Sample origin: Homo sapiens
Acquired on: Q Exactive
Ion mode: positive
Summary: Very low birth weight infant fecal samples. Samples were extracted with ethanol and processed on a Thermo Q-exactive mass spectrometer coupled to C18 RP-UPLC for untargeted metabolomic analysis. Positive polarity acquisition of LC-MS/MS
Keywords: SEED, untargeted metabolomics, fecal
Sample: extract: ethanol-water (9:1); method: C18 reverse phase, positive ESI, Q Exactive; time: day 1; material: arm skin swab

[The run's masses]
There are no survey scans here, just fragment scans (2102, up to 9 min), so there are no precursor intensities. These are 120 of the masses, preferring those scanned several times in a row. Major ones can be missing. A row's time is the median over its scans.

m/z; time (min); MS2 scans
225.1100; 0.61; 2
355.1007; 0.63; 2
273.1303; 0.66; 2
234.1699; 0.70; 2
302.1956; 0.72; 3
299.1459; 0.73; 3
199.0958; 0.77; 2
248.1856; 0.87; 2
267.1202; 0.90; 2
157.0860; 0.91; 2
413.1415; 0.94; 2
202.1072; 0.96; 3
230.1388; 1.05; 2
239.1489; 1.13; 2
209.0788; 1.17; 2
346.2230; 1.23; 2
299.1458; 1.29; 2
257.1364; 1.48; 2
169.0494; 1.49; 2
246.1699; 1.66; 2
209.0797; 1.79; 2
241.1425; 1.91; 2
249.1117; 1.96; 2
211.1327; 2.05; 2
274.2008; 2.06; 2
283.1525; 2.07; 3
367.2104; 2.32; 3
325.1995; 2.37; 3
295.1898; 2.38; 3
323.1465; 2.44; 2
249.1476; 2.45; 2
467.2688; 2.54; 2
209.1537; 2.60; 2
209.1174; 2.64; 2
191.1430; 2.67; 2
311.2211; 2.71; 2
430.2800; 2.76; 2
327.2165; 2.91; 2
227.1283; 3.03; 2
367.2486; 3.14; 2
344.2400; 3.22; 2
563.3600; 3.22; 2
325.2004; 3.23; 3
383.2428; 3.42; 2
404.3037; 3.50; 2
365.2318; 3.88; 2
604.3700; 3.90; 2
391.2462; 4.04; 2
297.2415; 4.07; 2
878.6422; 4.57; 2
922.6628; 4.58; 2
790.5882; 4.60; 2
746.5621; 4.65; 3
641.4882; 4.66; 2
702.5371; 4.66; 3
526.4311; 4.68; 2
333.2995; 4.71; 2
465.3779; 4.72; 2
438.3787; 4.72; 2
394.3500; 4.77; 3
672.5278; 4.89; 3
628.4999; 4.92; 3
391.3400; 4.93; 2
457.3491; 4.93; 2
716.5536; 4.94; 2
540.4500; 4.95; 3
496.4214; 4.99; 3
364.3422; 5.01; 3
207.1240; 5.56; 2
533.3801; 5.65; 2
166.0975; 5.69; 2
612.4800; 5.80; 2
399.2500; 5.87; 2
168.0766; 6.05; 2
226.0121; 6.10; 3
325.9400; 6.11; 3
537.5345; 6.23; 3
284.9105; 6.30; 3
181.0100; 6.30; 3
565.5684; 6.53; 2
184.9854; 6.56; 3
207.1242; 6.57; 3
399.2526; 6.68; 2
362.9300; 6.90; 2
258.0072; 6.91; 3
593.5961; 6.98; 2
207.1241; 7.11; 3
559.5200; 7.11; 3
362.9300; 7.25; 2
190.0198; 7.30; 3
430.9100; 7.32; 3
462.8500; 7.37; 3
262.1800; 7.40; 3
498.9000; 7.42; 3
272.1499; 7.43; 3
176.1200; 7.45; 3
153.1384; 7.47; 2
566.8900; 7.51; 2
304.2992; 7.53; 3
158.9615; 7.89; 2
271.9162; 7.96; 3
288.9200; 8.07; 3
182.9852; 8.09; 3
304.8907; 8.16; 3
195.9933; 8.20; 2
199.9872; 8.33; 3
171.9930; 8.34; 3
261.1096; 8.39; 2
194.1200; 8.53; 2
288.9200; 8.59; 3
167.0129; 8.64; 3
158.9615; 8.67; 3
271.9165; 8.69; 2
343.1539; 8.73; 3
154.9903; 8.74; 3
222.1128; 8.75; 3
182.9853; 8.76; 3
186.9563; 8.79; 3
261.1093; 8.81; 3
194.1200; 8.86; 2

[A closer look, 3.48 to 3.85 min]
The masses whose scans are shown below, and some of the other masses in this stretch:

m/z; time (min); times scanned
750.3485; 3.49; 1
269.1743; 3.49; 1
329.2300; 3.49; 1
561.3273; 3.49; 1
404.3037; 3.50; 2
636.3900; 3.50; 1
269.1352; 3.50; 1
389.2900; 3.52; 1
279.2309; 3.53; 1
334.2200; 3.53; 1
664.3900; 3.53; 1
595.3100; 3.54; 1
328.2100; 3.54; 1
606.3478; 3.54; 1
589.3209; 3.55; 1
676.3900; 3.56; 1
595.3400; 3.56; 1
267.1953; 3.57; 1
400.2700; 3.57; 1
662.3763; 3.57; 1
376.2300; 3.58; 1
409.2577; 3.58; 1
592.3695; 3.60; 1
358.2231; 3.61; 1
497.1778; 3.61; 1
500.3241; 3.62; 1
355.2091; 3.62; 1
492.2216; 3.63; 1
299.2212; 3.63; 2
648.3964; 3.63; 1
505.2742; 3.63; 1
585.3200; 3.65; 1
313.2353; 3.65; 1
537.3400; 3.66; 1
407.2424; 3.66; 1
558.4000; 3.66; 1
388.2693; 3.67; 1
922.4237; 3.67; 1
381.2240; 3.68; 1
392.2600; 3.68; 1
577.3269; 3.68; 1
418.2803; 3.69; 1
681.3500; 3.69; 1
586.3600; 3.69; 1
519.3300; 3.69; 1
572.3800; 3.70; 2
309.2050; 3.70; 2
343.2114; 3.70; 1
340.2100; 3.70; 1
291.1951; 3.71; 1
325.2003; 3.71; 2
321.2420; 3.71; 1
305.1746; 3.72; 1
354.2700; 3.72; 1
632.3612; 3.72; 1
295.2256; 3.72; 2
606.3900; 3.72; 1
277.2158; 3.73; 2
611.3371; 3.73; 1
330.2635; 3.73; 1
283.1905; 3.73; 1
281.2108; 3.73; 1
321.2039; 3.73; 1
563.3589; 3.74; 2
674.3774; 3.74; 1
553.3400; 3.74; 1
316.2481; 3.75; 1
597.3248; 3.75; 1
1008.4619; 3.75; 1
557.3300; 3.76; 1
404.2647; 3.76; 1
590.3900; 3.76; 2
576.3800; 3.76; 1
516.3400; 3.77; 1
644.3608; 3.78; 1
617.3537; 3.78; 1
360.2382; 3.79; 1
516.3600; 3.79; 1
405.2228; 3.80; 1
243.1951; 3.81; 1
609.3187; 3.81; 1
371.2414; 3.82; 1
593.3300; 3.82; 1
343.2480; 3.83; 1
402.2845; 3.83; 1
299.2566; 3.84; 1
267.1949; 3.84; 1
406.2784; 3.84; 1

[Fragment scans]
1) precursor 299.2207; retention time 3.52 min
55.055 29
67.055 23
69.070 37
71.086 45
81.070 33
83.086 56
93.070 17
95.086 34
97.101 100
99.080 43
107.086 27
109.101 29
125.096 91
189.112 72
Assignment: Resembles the [M+H]+ spectrum of FA 18:2;O (m/z 297.2424); the precursor differs by +O -CH2. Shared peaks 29, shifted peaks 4. So [M+H]+ of C17H30O4. The formula is firmer than the structure.
Peak formulas, by exact mass:
- 55.055 C4H7+
- 67.055 C5H7+
- 69.070 C5H9+
- 71.086 C5H11+
- 81.070 C6H9+
- 83.086 C6H11+
- 93.070 C7H9+
- 95.086 C7H11+
- 97.101 C7H13+
- 99.080 C6H11O+
- 107.086 C8H11+
- 109.101 C8H13+
- 189.112 C9H17O4+

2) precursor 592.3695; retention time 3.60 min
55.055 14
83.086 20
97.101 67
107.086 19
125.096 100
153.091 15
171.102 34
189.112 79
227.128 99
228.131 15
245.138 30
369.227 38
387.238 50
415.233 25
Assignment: C29H54NO11+; most likely C29H50O11 as [M+NH4]+. No structure assigned. Estimated probability 1.00.
Peak formulas, by exact mass:
- 55.055 C4H7+
- 83.086 C6H11+
- 97.101 C7H13+
- 107.086 C8H11+
- 153.091 C9H13O2+
- 171.102 C9H15O3+
- 189.112 C9H17O4+
- 227.128 C12H19O4+
- 245.138 C12H21O5+
- 369.227 C20H33O6+
- 387.238 C20H35O7+
- 415.233 C21H35O8+

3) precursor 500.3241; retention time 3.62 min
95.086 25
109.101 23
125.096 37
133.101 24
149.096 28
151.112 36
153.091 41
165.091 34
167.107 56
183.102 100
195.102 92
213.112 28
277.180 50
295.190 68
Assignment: C26H46NO8+; most likely C26H42O8 as [M+NH4]+. No structure assigned. Estimated probability 0.95.
Peak formulas, by exact mass:
- 95.086 C7H11+
- 109.101 C8H13+
- 133.101 C10H13+
- 149.096 C10H13O+
- 151.112 C10H15O+
- 153.091 C9H13O2+
- 165.091 C10H13O2+
- 167.107 C10H15O2+
- 183.102 C10H15O3+
- 195.102 C11H15O3+
- 213.112 C11H17O4+
- 277.180 C17H25O3+
- 295.190 C17H27O4+

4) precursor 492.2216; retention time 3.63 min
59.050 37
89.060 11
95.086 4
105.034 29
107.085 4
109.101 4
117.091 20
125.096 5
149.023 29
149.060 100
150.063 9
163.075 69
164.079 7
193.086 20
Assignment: C25H34NO9+; most likely C25H30O9 as [M+NH4]+. No structure assigned. Estimated probability 0.97.
Peak formulas, by exact mass:
- 59.050 C3H7O+
- 89.060 C4H9O2+
- 105.034 C7H5O+
- 117.091 C6H13O2+
- 149.023 C8H5O3+
- 149.060 C9H9O2+
- 163.075 C10H11O2+
- 193.086 C11H13O3+

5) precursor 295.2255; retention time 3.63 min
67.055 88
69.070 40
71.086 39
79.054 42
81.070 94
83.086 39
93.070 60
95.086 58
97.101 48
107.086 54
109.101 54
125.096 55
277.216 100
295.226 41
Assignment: Ion formula C18H31O3+; adduct and structure open. Estimated probability 1.00.
Peak formulas, by exact mass:
- 67.055 C5H7+
- 69.070 C5H9+
- 71.086 C5H11+
- 79.054 C6H7+
- 81.070 C6H9+
- 83.086 C6H11+
- 93.070 C7H9+
- 95.086 C7H11+
- 97.101 C7H13+
- 107.086 C8H11+
- 109.101 C8H13+
- 277.216 C18H29O2+ (loss of H2O)
- 295.226 C18H31O3+ (precursor)

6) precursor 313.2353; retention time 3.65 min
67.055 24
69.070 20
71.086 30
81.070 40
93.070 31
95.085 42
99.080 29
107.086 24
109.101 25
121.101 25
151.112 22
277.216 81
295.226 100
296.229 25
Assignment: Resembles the [M+H-H2O]+ spectrum of FA 18:2;O3 (m/z 311.2217); the precursor differs by +H2. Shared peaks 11, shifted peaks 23. That gives C18H33O4+. Treat the relationship as a lead only.
Peak formulas, by exact mass:
- 67.055 C5H7+
- 69.070 C5H9+
- 71.086 C5H11+
- 81.070 C6H9+
- 93.070 C7H9+
- 95.085 C7H11+
- 99.080 C6H11O+
- 107.086 C8H11+
- 109.101 C8H13+
- 151.112 C10H15O+
- 277.216 C18H29O2+ (loss of 2 H2O)
- 295.226 C18H31O3+ (loss of H2O)

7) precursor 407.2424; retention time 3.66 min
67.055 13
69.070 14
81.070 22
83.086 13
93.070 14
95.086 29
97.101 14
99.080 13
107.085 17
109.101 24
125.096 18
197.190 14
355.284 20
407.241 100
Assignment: Level 4: C21H36O6 | [M+Na]+.
Peak formulas, by exact mass:
- 67.055 C5H7+
- 69.070 C5H9+
- 81.070 C6H9+
- 83.086 C6H11+
- 93.070 C7H9+
- 95.086 C7H11+
- 97.101 C7H13+
- 99.080 C6H11O+
- 107.085 C8H11+
- 109.101 C8H13+
- 197.190 C13H25O+
- 407.241 C21H36NaO6+ (precursor)

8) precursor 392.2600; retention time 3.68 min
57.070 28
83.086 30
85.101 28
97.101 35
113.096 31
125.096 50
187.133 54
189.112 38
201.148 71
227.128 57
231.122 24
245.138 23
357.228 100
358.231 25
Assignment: Small ions: 97.101 C7H13+, 85.101 C6H13+, 83.086 C6H11+, 57.070 C4H9+.

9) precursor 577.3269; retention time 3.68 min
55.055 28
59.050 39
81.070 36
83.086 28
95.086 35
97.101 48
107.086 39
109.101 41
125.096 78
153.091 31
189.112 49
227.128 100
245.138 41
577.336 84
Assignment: Small ions: 109.101 C8H13+, 107.086 C8H11+, 97.101 C7H13+, 95.086 C7H11+, 83.086 C6H11+, 81.070 C6H9+, 59.050 C3H7O+, 55.055 C4H7+.

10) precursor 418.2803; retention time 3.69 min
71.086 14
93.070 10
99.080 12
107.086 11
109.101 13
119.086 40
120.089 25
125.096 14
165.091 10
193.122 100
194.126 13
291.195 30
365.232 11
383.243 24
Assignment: C21H40NO7+; most likely C21H36O7 as [M+NH4]+. No structure assigned. Estimated probability 0.81.
Peak formulas, by exact mass:
- 71.086 C5H11+
- 93.070 C7H9+
- 99.080 C6H11O+
- 107.086 C8H11+
- 109.101 C8H13+
- 119.086 C9H11+
- 165.091 C10H13O2+
- 193.122 C12H17O2+
- 291.195 C18H27O3+
- 365.232 C21H33O5+ (loss of 2 H2O + NH3)
- 383.243 C21H35O6+ (loss of H2O + NH3)

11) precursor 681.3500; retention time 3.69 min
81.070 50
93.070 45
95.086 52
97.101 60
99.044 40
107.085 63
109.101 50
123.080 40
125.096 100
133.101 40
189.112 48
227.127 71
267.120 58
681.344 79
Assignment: Small ions: 133.101 C10H13+, 109.101 C8H13+, 107.085 C8H11+, 97.101 C7H13+, 95.086 C7H11+, 93.070 C7H9+, 81.070 C6H9+.

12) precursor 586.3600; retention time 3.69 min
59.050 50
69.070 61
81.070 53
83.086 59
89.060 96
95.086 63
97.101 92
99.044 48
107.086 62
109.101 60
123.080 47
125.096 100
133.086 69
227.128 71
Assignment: Best ion formula, uncertain: C30H52NO10+. This ion alone may not settle the call. Estimated probability 0.73.
Peak formulas, by exact mass:
- 59.050 C3H7O+
- 69.070 C5H9+
- 81.070 C6H9+
- 83.086 C6H11+
- 89.060 C4H9O2+
- 95.086 C7H11+
- 97.101 C7H13+
- 99.044 C5H7O2+
- 107.086 C8H11+
- 109.101 C8H13+
- 133.086 C6H13O3+
- 227.128 C12H19O4+

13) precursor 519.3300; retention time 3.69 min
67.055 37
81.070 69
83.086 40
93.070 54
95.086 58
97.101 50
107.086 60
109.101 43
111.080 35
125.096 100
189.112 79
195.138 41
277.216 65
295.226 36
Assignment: Small ions: 109.101 C8H13+, 107.086 C8H11+, 97.101 C7H13+, 95.086 C7H11+, 93.070 C7H9+, 83.086 C6H11+, 81.070 C6H9+, 67.055 C5H7+. Formula candidates: C30H47O7+, score 0.46.

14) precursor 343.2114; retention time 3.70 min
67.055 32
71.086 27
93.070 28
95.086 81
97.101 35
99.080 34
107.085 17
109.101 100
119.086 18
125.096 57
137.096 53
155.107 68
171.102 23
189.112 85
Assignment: Ion formula C18H31O6+; adduct and structure open. Estimated probability 0.96.
Peak formulas, by exact mass:
- 67.055 C5H7+
- 71.086 C5H11+
- 93.070 C7H9+
- 95.086 C7H11+
- 97.101 C7H13+
- 99.080 C6H11O+
- 107.085 C8H11+
- 109.101 C8H13+
- 119.086 C9H11+
- 137.096 C9H13O+
- 155.107 C9H15O2+
- 171.102 C9H15O3+
- 189.112 C9H17O4+

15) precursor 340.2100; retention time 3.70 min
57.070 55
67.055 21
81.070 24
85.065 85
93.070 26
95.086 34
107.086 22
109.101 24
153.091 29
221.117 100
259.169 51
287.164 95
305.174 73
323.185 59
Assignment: C18H30NO5+; most likely C18H26O5 as [M+NH4]+. No structure assigned. Estimated probability 0.98.
Peak formulas, by exact mass:
- 57.070 C4H9+
- 67.055 C5H7+
- 81.070 C6H9+
- 85.065 C5H9O+
- 93.070 C7H9+
- 95.086 C7H11+
- 107.086 C8H11+
- 109.101 C8H13+
- 153.091 C9H13O2+
- 221.117 C13H17O3+
- 259.169 C17H23O2+
- 287.164 C18H23O3+ (loss of 2 H2O + NH3)
- 305.174 C18H25O4+ (loss of H2O + NH3)
- 323.185 C18H27O5+ (loss of NH3)

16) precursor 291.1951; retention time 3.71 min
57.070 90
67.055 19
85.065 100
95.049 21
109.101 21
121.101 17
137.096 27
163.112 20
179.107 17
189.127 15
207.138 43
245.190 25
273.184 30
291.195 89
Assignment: Ion formula C18H27O3+; adduct and structure open. Estimated probability 0.99.
Peak formulas, by exact mass:
- 57.070 C4H9+
- 67.055 C5H7+
- 85.065 C5H9O+
- 95.049 C6H7O+
- 109.101 C8H13+
- 137.096 C9H13O+
- 163.112 C11H15O+
- 179.107 C11H15O2+
- 189.127 C13H17O+
- 207.138 C13H19O2+ (loss of C5H8O)
- 245.190 C17H25O+ (loss of CH2O2)
- 273.184 C18H25O2+ (loss of H2O)
- 291.195 C18H27O3+ (precursor)

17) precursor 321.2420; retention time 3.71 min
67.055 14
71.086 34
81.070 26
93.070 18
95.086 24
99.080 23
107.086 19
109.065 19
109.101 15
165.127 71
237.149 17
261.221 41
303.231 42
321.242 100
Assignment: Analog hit: 8-hydroxy-8-(3-octyloxiran-2-yl)octanoic acid | CCCCCCCCC1OC1C(O)CCCCCCC(=O)O | [M+H-2H2O]+ | delta +42.0106 | +C2H2O. (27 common, 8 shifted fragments) That gives C20H33O3+. The scaffold is a hypothesis.
Peak formulas, by exact mass:
- 67.055 C5H7+
- 71.086 C5H11+
- 81.070 C6H9+
- 93.070 C7H9+
- 95.086 C7H11+
- 99.080 C6H11O+
- 107.086 C8H11+
- 109.065 C7H9O+
- 109.101 C8H13+
- 165.127 C11H17O+
- 237.149 C14H21O3+ (loss of C6H12)
- 261.221 C18H29O+ (loss of C2H4O2)
- 303.231 C20H31O2+ (loss of H2O)
- 321.242 C20H33O3+ (precursor)

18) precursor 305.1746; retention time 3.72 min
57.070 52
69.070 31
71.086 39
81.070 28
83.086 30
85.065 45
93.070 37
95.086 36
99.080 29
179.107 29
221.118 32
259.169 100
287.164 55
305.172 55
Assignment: Comes out with scan 15, and the two masses fit one molecule, C18H26O5, as [M+NH4]+ there and [M+H-H2O]+ here. Without that clue: Best ion formula, uncertain: C16H26NaO4+. This ion alone may not settle the call. Estimated probability 0.78.
Peak formulas, by exact mass:
- 57.070 C4H9+
- 69.070 C5H9+
- 71.086 C5H11+
- 81.070 C6H9+
- 83.086 C6H11+
- 85.065 C5H9O+
- 93.070 C7H9+
- 95.086 C7H11+
- 99.080 C6H11O+
- 179.107 C11H15O2+
- 221.118 C13H17O3+
- 287.164 C16H24NaO3+ (loss of H2O)
- 305.172 C16H26NaO4+ (precursor)

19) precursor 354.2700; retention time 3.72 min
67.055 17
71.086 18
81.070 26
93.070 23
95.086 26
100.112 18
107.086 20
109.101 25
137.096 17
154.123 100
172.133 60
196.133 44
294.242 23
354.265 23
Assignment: Small ions: 109.101 C8H13+, 107.086 C8H11+, 100.112 C6H14N+, 95.086 C7H11+, 93.070 C7H9+, 81.070 C6H9+, 71.086 C5H11+, 67.055 C5H7+.

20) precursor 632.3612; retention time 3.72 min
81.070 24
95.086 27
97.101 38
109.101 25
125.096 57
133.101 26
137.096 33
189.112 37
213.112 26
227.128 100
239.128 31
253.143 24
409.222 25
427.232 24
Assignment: Best ion formula, uncertain: C29H55NNaO12+. This ion alone may not settle the call. Estimated probability 0.51.
Peak formulas, by exact mass:
- 81.070 C6H9+
- 95.086 C7H11+
- 97.101 C7H13+
- 109.101 C8H13+
- 133.101 C10H13+
- 137.096 C9H13O+
- 189.112 C9H17O4+
- 213.112 C11H17O4+
- 227.128 C12H19O4+
- 239.128 C13H19O4+
- 253.143 C14H21O4+
- 409.222 C20H34NaO7+
- 427.232 C20H36NaO8+

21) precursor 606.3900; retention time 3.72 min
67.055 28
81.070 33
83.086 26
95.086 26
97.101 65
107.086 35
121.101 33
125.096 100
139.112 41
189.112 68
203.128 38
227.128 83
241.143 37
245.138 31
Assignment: Best ion formula, uncertain: C30H56NO11+.
Peak formulas, by exact mass:
- 67.055 C5H7+
- 81.070 C6H9+
- 83.086 C6H11+
- 95.086 C7H11+
- 97.101 C7H13+
- 107.086 C8H11+
- 139.112 C9H15O+
- 189.112 C9H17O4+
- 203.128 C10H19O4+
- 227.128 C12H19O4+
- 241.143 C13H21O4+
- 245.138 C12H21O5+

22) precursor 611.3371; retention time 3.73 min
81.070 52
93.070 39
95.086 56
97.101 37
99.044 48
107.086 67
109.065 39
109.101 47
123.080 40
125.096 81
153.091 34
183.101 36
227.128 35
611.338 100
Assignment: Best ion formula, uncertain: C30H52NaO11+.
Peak formulas, by exact mass:
- 81.070 C6H9+
- 93.070 C7H9+
- 95.086 C7H11+
- 97.101 C7H13+
- 99.044 C5H7O2+
- 107.086 C8H11+
- 109.065 C7H9O+
- 109.101 C8H13+
- 153.091 C9H13O2+
- 183.101 C10H15O3+
- 227.128 C12H19O4+
- 611.338 C30H52NaO11+ (precursor)

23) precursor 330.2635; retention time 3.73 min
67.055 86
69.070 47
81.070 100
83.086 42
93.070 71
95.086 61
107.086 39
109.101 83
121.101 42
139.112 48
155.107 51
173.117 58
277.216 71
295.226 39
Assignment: C18H36NO4+; most likely C18H32O4 as [M+NH4]+. No structure assigned. Estimated probability 0.99.
Peak formulas, by exact mass:
- 67.055 C5H7+
- 69.070 C5H9+
- 81.070 C6H9+
- 83.086 C6H11+
- 93.070 C7H9+
- 95.086 C7H11+
- 107.086 C8H11+
- 109.101 C8H13+
- 139.112 C9H15O+
- 155.107 C9H15O2+
- 173.117 C9H17O3+
- 277.216 C18H29O2+ (loss of 2 H2O + NH3)
- 295.226 C18H31O3+ (loss of H2O + NH3)

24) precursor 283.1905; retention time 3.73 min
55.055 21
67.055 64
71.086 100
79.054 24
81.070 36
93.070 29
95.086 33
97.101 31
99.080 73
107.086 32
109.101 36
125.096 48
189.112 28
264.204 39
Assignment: Tentatively the lipid FA 16:3;O2 (C16H26O4, [M+H]+). Estimated probability 0.54.
Peak formulas, by exact mass:
- 55.055 C4H7+
- 67.055 C5H7+
- 71.086 C5H11+
- 79.054 C6H7+
- 81.070 C6H9+
- 93.070 C7H9+
- 95.086 C7H11+
- 97.101 C7H13+
- 99.080 C6H11O+
- 107.086 C8H11+
- 109.101 C8H13+
- 189.112 C9H17O4+ (loss of C7H10)

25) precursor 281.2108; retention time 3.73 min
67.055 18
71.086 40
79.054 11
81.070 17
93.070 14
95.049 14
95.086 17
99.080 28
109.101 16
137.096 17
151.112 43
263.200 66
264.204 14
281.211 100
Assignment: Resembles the [M+H]+ spectrum of FA 18:2;O (m/z 297.2424); the precursor differs by -CH4. (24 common, 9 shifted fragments) Formula C17H28O3, [M+H]+. The scaffold is a hypothesis.
Peak formulas, by exact mass:
- 67.055 C5H7+
- 71.086 C5H11+
- 79.054 C6H7+
- 81.070 C6H9+
- 93.070 C7H9+
- 95.049 C6H7O+
- 95.086 C7H11+
- 99.080 C6H11O+
- 109.101 C8H13+
- 137.096 C9H13O+
- 151.112 C10H15O+
- 263.200 C17H27O2+ (loss of H2O)
- 281.211 C17H29O3+ (precursor)

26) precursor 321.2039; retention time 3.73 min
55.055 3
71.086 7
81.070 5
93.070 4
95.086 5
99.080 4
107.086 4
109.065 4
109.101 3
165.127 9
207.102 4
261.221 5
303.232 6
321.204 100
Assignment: C17H30NaO4+; most likely C17H30O4 as [M+Na]+. No structure assigned. This ion alone may not settle the call. Estimated probability 0.89.
Peak formulas, by exact mass:
- 55.055 C4H7+
- 71.086 C5H11+
- 81.070 C6H9+
- 93.070 C7H9+
- 95.086 C7H11+
- 99.080 C6H11O+
- 107.086 C8H11+
- 109.065 C7H9O+
- 109.101 C8H13+
- 165.127 C11H17O+
- 321.204 C17H30NaO4+ (precursor)

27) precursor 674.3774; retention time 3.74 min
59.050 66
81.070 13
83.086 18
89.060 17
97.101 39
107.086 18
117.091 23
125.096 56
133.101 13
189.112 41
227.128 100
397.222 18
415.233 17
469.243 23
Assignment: Small ions: 133.101 C10H13+, 107.086 C8H11+, 97.101 C7H13+, 89.060 C4H9O2+, 83.086 C6H11+, 81.070 C6H9+, 59.050 C3H7O+. Commonly read as 89.060 (polyethylene glycol unit), though other structures fit.

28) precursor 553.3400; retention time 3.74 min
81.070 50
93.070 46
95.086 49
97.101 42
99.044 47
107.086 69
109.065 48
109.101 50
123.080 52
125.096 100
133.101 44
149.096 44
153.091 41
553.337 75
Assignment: Small ions: 133.101 C10H13+, 109.101 C8H13+, 107.086 C8H11+, 97.101 C7H13+, 95.086 C7H11+, 93.070 C7H9+, 81.070 C6H9+. Formula candidates: C30H49O9+, score 0.13. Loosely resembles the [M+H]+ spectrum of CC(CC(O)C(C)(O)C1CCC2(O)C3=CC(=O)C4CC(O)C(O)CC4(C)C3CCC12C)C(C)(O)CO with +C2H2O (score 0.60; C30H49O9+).

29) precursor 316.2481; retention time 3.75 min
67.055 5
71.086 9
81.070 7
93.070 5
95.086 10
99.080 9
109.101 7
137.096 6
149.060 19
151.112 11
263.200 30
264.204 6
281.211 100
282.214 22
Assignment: Elutes with scan 26, and together they fit one molecule, C17H30O4, as [M+Na]+ there and [M+NH4]+ here. That would make the ion C17H34NO4+.
Peak formulas, by exact mass:
- 67.055 C5H7+
- 71.086 C5H11+
- 81.070 C6H9+
- 93.070 C7H9+
- 95.086 C7H11+
- 99.080 C6H11O+
- 109.101 C8H13+
- 137.096 C9H13O+
- 149.060 C9H9O2+
- 151.112 C10H15O+
- 263.200 C17H27O2+ (loss of 2 H2O + NH3)
- 281.211 C17H29O3+ (loss of H2O + NH3)

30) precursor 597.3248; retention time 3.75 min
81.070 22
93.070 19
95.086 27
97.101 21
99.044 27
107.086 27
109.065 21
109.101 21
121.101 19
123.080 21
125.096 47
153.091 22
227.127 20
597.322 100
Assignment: Best ion formula, uncertain: C29H50NaO11+. This scan alone may not settle the call. Estimated probability 0.69.
Peak formulas, by exact mass:
- 81.070 C6H9+
- 93.070 C7H9+
- 95.086 C7H11+
- 97.101 C7H13+
- 99.044 C5H7O2+
- 107.086 C8H11+
- 109.065 C7H9O+
- 109.101 C8H13+
- 153.091 C9H13O2+
- 227.127 C12H19O4+
- 597.322 C29H50NaO11+ (precursor)

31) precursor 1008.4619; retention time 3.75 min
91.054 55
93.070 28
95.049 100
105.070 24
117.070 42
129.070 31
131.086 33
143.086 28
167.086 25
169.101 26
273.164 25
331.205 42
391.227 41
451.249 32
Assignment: Small ions: 169.101 C13H13+, 143.086 C11H11+, 131.086 C10H11+, 129.070 C10H9+, 117.070 C9H9+, 105.070 C8H9+, 93.070 C7H9+, 91.054 C7H7+. Commonly read as 91.054 (benzyl or tropylium), though other structures fit.

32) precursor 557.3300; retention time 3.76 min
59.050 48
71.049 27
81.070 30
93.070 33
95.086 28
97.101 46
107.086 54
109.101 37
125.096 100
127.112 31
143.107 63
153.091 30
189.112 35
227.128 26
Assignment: Best ion formula, uncertain: C29H49O10+. This ion alone may not settle the call. Estimated probability 0.72.
Peak formulas, by exact mass:
- 59.050 C3H7O+
- 71.049 C4H7O+
- 81.070 C6H9+
- 93.070 C7H9+
- 95.086 C7H11+
- 97.101 C7H13+
- 107.086 C8H11+
- 109.101 C8H13+
- 127.112 C8H15O+
- 143.107 C8H15O2+
- 153.091 C9H13O2+
- 189.112 C9H17O4+
- 227.128 C12H19O4+

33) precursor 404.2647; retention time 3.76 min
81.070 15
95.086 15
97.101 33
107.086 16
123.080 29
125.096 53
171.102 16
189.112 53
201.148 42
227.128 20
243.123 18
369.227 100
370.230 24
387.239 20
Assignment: C20H38NO7+; most likely C20H34O7 as [M+NH4]+. No structure assigned. Estimated probability 0.95.
Peak formulas, by exact mass:
- 81.070 C6H9+
- 95.086 C7H11+
- 97.101 C7H13+
- 107.086 C8H11+
- 171.102 C9H15O3+
- 189.112 C9H17O4+
- 201.148 C11H21O3+
- 227.128 C12H19O4+
- 243.123 C12H19O5+
- 369.227 C20H33O6+ (loss of H2O + NH3)
- 387.239 C20H35O7+ (loss of NH3)

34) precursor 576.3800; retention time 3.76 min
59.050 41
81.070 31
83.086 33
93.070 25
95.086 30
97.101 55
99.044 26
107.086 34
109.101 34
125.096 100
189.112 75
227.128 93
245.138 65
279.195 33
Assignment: Small ions: 109.101 C8H13+, 107.086 C8H11+, 97.101 C7H13+, 95.086 C7H11+, 93.070 C7H9+, 83.086 C6H11+, 81.070 C6H9+, 59.050 C3H7O+. Formula candidates: C33H55NO5P+, score 0.14.

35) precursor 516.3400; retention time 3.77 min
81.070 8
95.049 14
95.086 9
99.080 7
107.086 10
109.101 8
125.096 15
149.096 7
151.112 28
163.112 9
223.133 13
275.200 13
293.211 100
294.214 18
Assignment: Best ion formula, uncertain: C23H50NO11+. This ion alone may not settle the call.

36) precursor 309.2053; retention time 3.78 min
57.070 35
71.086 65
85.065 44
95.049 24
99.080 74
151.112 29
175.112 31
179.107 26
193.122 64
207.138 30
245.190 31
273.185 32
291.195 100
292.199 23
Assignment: Tentatively the lipid FA 18:4;O2 (C18H28O4, [M+H]+). Estimated probability 0.68.
Peak formulas, by exact mass:
- 57.070 C4H9+
- 71.086 C5H11+
- 85.065 C5H9O+
- 95.049 C6H7O+
- 99.080 C6H11O+
- 151.112 C10H15O+
- 175.112 C12H15O+
- 179.107 C11H15O2+
- 193.122 C12H17O2+
- 207.138 C13H19O2+
- 245.190 C17H25O+ (loss of CH2O2 + H2O)
- 273.185 C18H25O2+ (loss of 2 H2O)
- 291.195 C18H27O3+ (loss of H2O)

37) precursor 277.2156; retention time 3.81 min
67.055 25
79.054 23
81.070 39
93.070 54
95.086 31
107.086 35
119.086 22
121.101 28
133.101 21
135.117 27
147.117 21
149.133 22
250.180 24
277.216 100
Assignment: Comes out with scan 23, and together they fit one molecule, C18H32O4, as [M+NH4]+ there and [M+H-2H2O]+ here. So this ion is probably C18H29O2+.
Peak formulas, by exact mass:
- 67.055 C5H7+
- 79.054 C6H7+
- 81.070 C6H9+
- 93.070 C7H9+
- 95.086 C7H11+
- 107.086 C8H11+
- 119.086 C9H11+
- 133.101 C10H13+
- 135.117 C10H15+
- 147.117 C11H15+
- 149.133 C11H17+
- 277.216 C18H29O2+ (precursor)

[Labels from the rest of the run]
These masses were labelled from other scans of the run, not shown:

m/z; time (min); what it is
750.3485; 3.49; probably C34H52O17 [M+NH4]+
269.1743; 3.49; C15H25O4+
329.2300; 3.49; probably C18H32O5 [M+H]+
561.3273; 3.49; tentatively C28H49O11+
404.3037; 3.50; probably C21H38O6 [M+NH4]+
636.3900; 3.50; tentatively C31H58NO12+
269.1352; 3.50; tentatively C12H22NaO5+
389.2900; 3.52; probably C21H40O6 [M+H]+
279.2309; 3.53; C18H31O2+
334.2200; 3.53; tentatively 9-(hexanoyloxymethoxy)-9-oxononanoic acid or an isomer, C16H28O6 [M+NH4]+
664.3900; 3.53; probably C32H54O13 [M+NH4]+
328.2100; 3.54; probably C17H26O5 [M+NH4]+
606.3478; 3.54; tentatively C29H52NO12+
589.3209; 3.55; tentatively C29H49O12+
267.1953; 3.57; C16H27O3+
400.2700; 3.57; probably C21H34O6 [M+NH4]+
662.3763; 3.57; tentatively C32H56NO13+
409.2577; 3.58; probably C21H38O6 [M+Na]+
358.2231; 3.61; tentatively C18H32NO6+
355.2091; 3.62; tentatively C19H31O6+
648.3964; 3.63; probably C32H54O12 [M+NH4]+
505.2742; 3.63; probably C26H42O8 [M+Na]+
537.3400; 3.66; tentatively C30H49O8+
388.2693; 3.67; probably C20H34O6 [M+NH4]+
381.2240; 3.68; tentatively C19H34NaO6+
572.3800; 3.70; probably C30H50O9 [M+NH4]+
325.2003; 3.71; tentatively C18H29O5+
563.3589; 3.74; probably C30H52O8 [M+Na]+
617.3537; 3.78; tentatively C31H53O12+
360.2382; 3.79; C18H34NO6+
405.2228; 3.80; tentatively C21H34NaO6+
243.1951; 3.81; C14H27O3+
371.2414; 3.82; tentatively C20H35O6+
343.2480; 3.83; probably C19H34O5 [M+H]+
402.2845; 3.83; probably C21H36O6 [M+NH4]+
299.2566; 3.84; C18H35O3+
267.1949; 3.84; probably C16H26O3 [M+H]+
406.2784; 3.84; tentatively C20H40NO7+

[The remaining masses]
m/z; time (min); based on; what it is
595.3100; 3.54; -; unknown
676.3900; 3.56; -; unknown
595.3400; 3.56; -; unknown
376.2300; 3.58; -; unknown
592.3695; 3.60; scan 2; probably C29H50O11 [M+NH4]+
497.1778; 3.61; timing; probably [M+Na]+ of the molecule that gives 492.2216 (C25H30O9)
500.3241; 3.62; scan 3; probably C26H42O8 [M+NH4]+
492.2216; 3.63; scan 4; probably C25H30O9 [M+NH4]+
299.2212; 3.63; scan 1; probably C17H30O4 [M+H]+
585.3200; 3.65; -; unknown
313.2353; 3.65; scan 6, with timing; probably [M+H]+ of the molecule that gives 330.2635 (C18H32O4)
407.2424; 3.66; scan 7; probably C21H36O6 [M+Na]+
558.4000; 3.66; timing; probably [M+NH4]+ of the molecule that gives 563.3589 (C30H52O8)
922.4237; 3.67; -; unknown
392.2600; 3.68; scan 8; unknown
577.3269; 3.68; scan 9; unknown
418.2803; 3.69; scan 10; probably C21H36O7 [M+NH4]+
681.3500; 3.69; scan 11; unknown
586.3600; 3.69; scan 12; tentatively C30H52NO10+
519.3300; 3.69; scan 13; unknown
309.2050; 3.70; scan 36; tentatively FA 18:4;O2, C18H28O4 [M+H]+
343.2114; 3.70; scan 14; C18H31O6+
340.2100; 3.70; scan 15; probably C18H26O5 [M+NH4]+
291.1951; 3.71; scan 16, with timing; probably [M+H-H2O]+ of the molecule that gives 309.2050 (tentatively FA 18:4;O2)
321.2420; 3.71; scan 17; C20H33O3+
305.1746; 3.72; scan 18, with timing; probably [M+Na]+ of the molecule that gives 283.1905 (tentatively FA 16:3;O2)
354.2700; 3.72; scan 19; unknown
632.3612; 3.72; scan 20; tentatively C29H55NNaO12+
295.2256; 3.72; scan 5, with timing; probably [M+H-H2O]+ of the molecule that gives 330.2635 (C18H32O4)
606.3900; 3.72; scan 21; tentatively C30H56NO11+
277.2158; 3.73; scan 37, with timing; probably [M+H-2H2O]+ of the molecule that gives 330.2635 (C18H32O4)
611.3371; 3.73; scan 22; tentatively C30H52NaO11+
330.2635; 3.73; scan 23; probably C18H32O4 [M+NH4]+
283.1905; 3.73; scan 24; tentatively FA 16:3;O2, C16H26O4 [M+H]+
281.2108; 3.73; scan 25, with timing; probably [M+H-H2O]+ of the molecule that gives 316.2481 (C17H30O4)
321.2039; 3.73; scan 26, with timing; probably [M+Na]+ of the molecule that gives 316.2481 (C17H30O4)
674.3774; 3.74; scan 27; unknown
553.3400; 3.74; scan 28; unknown
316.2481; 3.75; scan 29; probably C17H30O4 [M+NH4]+
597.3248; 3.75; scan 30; tentatively C29H50NaO11+
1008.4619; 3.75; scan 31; unknown
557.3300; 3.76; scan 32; tentatively C29H49O10+
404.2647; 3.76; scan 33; probably C20H34O7 [M+NH4]+
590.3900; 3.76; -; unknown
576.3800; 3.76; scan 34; unknown
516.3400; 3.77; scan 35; tentatively C23H50NO11+
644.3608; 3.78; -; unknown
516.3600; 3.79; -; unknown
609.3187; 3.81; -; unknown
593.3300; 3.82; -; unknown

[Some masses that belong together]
- At 3.63 min, 2 masses probably come from one molecule, C25H30O9: 492.2216 [M+NH4]+ and 497.1778 [M+Na]+.
- At 3.70 min, 2 masses probably come from one molecule, tentatively FA 18:4;O2 (C18H28O4): 309.2050 [M+H]+ and 291.1951 [M+H-H2O]+.
- At 3.73 min, 4 masses probably come from one molecule, C18H32O4: 330.2635 [M+NH4]+, 313.2353 [M+H]+, 295.2256 [M+H-H2O]+ and 277.2158 [M+H-2H2O]+.
- At 3.73 min, 2 masses probably come from one molecule, tentatively FA 16:3;O2 (C16H26O4): 283.1905 [M+H]+ and 305.1746 [M+Na]+.
- At 3.74 min, 2 masses probably come from one molecule, C30H52O8: 563.3589 [M+Na]+ and 558.4000 [M+NH4]+.
- At 3.75 min, 3 masses probably come from one molecule, C17H30O4: 316.2481 [M+NH4]+, 321.2039 [M+Na]+ and 281.2108 [M+H-H2O]+.